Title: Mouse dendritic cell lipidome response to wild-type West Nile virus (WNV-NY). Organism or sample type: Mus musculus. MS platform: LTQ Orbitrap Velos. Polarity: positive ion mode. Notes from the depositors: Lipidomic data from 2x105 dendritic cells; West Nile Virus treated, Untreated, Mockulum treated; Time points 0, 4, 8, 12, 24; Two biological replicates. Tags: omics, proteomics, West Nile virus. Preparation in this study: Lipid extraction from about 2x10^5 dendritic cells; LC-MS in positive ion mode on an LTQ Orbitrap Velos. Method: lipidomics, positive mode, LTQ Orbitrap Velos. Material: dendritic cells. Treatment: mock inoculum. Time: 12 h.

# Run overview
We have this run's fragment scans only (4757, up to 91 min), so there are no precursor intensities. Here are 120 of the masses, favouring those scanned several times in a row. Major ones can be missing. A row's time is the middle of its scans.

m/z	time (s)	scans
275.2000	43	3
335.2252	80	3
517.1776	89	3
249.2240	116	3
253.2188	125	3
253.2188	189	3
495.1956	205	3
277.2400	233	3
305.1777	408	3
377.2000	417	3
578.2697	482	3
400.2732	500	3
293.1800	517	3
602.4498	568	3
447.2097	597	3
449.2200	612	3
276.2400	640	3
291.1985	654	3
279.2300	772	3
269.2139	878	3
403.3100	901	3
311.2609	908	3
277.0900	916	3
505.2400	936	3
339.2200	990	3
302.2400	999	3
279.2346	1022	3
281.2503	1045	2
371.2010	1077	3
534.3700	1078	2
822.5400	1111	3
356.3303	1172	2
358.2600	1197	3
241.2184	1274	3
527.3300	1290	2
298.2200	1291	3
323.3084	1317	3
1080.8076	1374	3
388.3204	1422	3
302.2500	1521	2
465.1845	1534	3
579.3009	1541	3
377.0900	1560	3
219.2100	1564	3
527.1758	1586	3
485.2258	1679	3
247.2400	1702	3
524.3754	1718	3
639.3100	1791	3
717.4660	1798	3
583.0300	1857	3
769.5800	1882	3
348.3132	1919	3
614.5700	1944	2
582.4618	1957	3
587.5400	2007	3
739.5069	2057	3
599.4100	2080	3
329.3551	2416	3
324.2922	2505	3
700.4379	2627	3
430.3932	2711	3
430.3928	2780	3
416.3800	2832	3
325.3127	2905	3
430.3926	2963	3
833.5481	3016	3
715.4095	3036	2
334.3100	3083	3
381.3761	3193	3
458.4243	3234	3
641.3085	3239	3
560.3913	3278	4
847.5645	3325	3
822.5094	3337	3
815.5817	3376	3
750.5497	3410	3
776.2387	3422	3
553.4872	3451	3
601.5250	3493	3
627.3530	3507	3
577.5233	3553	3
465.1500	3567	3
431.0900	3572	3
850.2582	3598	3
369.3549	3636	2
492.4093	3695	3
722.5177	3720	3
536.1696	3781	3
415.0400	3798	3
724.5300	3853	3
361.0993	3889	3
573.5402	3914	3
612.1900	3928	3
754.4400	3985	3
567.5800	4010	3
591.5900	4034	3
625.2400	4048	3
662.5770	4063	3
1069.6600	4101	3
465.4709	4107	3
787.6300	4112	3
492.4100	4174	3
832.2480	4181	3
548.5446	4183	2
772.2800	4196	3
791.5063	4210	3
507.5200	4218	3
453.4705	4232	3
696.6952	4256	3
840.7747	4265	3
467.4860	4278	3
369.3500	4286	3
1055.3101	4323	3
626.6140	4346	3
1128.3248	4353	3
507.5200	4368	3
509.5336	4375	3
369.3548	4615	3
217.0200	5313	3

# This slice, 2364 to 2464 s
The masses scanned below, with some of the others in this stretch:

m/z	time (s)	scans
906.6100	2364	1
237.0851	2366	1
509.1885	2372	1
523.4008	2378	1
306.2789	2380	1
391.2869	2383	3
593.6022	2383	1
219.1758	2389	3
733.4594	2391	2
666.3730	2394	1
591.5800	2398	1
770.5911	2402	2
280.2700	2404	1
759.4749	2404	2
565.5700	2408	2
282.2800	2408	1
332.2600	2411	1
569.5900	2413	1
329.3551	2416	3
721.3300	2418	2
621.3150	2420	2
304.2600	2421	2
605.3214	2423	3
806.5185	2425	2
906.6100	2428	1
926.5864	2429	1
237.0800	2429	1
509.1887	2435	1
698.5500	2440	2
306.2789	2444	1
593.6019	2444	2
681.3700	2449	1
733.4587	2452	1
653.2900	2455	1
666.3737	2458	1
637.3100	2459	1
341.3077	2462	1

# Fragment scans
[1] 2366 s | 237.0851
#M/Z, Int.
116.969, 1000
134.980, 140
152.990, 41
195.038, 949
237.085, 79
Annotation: Probably not a sample metabolite as such: calcium adduct ion, CaC8H21O3S+. Confidence 0.93.

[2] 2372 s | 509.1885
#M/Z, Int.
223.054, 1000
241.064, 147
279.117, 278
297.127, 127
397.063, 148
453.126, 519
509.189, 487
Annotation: Likely metal adduct ion. Confidence 0.66.

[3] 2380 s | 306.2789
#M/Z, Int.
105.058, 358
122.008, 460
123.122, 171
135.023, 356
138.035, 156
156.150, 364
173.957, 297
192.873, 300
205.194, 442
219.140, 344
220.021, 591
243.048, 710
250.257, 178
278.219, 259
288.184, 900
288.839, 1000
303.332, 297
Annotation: Best ion formula, uncertain: C18H37NNaO+. This ion alone may not settle the call.

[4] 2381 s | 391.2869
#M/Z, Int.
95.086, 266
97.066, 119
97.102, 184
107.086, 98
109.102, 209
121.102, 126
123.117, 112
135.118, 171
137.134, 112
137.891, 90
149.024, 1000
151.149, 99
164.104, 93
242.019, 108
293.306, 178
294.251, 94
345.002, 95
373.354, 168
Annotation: Ion C24H39O4+, likely [M+H]+ of C24H38O4; structure open. Confidence 0.76.
Peak formulas, by exact mass: 151.149 = C11H19+; 149.024 = C8H5O3+; 137.134 = C10H17+; 135.118 = C10H15+; 123.117 = C9H15+; 121.102 = C9H13+; 109.102 = C8H13+; 107.086 = C8H11+; 97.102 = C7H13+; 97.066 = C6H9O+; 95.086 = C7H11+

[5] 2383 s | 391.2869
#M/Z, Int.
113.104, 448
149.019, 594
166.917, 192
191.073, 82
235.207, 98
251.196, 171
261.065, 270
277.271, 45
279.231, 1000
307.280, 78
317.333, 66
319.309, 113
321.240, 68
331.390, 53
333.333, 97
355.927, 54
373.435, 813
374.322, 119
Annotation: Best ion formula, uncertain: C24H39O4+. A better scan would help confirm this. Much of the strong signal is not assigned to this ion.

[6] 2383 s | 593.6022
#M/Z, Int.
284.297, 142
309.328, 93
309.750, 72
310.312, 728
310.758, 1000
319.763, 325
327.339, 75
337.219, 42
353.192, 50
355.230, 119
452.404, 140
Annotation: Ion C38H77N2O2+, likely [M+H]+ of C38H76N2O2; structure open. Much of the strong signal is not assigned to this ion.

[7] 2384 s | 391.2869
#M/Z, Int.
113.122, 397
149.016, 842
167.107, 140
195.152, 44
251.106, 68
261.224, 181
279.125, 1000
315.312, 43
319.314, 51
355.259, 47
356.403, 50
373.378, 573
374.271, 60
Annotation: Best ion formula, uncertain: C24H39O4+. A better scan would help confirm this. Much of the strong signal is not assigned to this ion.

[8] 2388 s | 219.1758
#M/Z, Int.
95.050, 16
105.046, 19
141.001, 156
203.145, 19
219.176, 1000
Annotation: Best ion formula, uncertain: C15H23O+. This spectrum alone may not be enough to confirm it.

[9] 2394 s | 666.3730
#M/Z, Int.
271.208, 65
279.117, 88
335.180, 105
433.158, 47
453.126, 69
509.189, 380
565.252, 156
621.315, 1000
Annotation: Precursor loses C2H7N to 621.315. Ranked ion formulas (unconfirmed): C29H57NNaO14+, score 0.25; C35H58NO7P2+, score 0.23. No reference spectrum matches.

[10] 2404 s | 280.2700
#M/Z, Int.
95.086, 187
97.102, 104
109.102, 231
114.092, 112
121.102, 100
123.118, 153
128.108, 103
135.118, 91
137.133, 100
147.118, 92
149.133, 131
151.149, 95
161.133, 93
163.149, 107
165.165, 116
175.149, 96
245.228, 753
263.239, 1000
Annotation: No formula scored well. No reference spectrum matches.

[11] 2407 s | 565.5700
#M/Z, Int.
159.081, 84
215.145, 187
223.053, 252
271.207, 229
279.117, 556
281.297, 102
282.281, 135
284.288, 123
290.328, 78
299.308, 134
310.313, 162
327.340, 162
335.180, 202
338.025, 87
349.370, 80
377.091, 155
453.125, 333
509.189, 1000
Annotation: Best ion formula, uncertain: C36H73N2O2+.

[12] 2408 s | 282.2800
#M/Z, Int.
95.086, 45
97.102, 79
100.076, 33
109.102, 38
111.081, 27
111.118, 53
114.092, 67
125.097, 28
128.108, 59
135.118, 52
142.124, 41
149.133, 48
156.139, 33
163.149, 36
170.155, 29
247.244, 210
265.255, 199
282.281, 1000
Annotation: Tentatively the lipid FA 18:1 amide (C18H35NO, [M+H]+). Confidence 0.53.
Peak formulas, by exact mass: 282.281 = precursor; 265.255 = C18H33O+ (NH3 lost); 247.244 = C18H31+ (H2O + NH3 lost); 170.155 = C10H20NO+ (C8H16 lost); 156.139 = C9H18NO+ (C9H18 lost); 149.133 = C11H17+; 142.124 = C8H16NO+ (C10H20 lost); 135.118 = C10H15+; 128.108 = C7H14NO+ (C11H22 lost); 125.097 = C8H13O+ (C10H23N lost); 114.092 = C6H12NO+ (C12H24 lost); 111.118 = C8H15+ (C10H21NO lost); 111.081 = C7H11O+ (C11H25N lost); 109.102 = C8H13+ (C10H23NO lost); 100.076 = C5H10NO+ (C13H26 lost); 97.102 = C7H13+ (C11H23NO lost); 95.086 = C7H11+ (C11H25NO lost)

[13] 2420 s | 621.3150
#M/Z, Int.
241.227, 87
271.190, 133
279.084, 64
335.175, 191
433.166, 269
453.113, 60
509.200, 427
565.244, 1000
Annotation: Composition C33H51O7P2+; not identified further. A better scan would help confirm this.

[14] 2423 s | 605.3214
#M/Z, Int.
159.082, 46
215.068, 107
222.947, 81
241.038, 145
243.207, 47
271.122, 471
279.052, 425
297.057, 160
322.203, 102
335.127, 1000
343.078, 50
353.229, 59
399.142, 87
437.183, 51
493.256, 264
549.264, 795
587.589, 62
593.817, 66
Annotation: Composition C33H51O6P2+; not identified further. A better scan would help confirm this.

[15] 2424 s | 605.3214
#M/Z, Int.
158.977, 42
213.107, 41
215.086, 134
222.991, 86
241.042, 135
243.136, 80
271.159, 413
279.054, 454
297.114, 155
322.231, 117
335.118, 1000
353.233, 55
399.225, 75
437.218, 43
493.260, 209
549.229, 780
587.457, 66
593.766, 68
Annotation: Composition C33H51O6P2+; not identified further. A better scan would help confirm this.

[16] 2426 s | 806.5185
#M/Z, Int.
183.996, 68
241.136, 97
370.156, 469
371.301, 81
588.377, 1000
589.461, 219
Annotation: Best ion formula, uncertain: C48H69N3NaO6+. A better scan would help confirm this.

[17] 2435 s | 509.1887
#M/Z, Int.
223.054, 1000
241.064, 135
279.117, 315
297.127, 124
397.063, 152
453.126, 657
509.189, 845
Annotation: Likely metal adduct ion. Confidence 0.66.

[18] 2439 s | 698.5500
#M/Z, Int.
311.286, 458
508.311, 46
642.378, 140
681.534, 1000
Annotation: Likely inorganic or metal-containing ion. Confidence 0.80.

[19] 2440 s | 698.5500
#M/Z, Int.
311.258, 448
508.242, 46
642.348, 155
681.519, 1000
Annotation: Likely inorganic or metal-containing ion. A better scan would help confirm this. Confidence 0.78.

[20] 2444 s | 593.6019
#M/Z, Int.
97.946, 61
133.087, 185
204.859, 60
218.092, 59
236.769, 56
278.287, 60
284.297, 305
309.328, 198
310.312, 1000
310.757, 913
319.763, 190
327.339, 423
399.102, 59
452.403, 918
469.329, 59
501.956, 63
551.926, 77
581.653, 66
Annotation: [M+H]+ of C38H76N2O2; a weak lead is CCCCCCCCCCCCCCCCCC(=O)NCCNC(=O)CCCCCCCCCCCCCCCCC or something close to it.

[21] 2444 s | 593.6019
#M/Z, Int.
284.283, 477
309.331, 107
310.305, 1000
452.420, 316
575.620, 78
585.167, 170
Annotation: Best ion formula, uncertain: C38H77N2O2+. A better scan would help confirm this. Much of the strong signal is not assigned to this ion.

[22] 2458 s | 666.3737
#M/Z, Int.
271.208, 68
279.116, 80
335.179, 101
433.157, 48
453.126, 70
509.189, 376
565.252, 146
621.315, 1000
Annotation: Precursor loses C2H7N to 621.315. Ranked ion formulas (unconfirmed): C29H57NNaO14+, score 0.09. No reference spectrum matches.

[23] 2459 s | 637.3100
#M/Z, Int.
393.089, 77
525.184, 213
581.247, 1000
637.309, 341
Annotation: Precursor loses C4H8 to 581.247. Ranked ion formulas (unconfirmed): C33H49O10S+, score 0.18. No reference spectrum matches.

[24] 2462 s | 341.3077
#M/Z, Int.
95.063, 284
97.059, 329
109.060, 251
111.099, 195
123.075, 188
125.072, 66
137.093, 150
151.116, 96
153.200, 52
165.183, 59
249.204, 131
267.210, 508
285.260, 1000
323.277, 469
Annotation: Best ion formula, uncertain: C21H41O3+. Much of the strong signal is not assigned to this ion.

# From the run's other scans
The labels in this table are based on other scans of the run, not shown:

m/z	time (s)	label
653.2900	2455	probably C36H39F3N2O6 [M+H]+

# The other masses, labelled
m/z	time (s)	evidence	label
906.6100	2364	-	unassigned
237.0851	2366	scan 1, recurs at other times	probably a calcium adduct ion (perhaps background, or a peak's tail)
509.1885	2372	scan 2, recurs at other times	probably a metal adduct ion (perhaps background, or a peak's tail)
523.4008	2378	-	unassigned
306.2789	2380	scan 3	tentatively C18H37NNaO+
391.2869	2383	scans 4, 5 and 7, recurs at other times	probably C24H38O4 [M+H]+ (perhaps background, or a peak's tail)
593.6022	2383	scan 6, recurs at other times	probably C38H76N2O2 [M+H]+ (the spectrum may be mixed) (perhaps background, or a peak's tail)
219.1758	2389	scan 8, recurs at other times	tentatively C15H23O+ (perhaps background, or a peak's tail)
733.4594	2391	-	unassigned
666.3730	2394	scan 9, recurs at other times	unassigned (perhaps background, or a peak's tail)
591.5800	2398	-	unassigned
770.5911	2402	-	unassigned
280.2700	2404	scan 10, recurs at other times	unassigned (perhaps background, or a peak's tail)
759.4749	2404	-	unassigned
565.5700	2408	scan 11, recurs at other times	tentatively C36H73N2O2+ (perhaps background, or a peak's tail)
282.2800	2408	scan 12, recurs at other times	tentatively FA 18:1 amide, C18H35NO [M+H]+, usually a lab contaminant (perhaps background, or a peak's tail)
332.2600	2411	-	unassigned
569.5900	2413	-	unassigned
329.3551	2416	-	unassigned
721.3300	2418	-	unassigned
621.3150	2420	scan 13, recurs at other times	probably C33H51O7P2+ (perhaps background, or a peak's tail)
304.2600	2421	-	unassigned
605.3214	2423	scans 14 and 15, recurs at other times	probably C33H51O6P2+ (perhaps background, or a peak's tail)
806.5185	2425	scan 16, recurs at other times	tentatively C48H69N3NaO6+ (perhaps background, or a peak's tail)
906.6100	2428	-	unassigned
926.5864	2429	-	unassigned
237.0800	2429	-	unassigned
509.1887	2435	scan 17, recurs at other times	probably a metal adduct ion (perhaps background, or a peak's tail)
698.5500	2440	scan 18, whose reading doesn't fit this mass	unassigned
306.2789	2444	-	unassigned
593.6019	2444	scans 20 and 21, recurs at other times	tentatively CCCCCCCCCCCCCCCCCC(=O)NCCNC(=O)CCCCCCCCCCCCCCCCC or an isomer, C38H76N2O2 [M+H]+, usually a lab contaminant (perhaps background, or a peak's tail)
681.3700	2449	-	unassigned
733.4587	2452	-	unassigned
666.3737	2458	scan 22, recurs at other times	unassigned (perhaps background, or a peak's tail)
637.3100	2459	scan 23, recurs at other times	unassigned (perhaps background, or a peak's tail)
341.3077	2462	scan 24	tentatively C21H41O3+ (the spectrum may be mixed)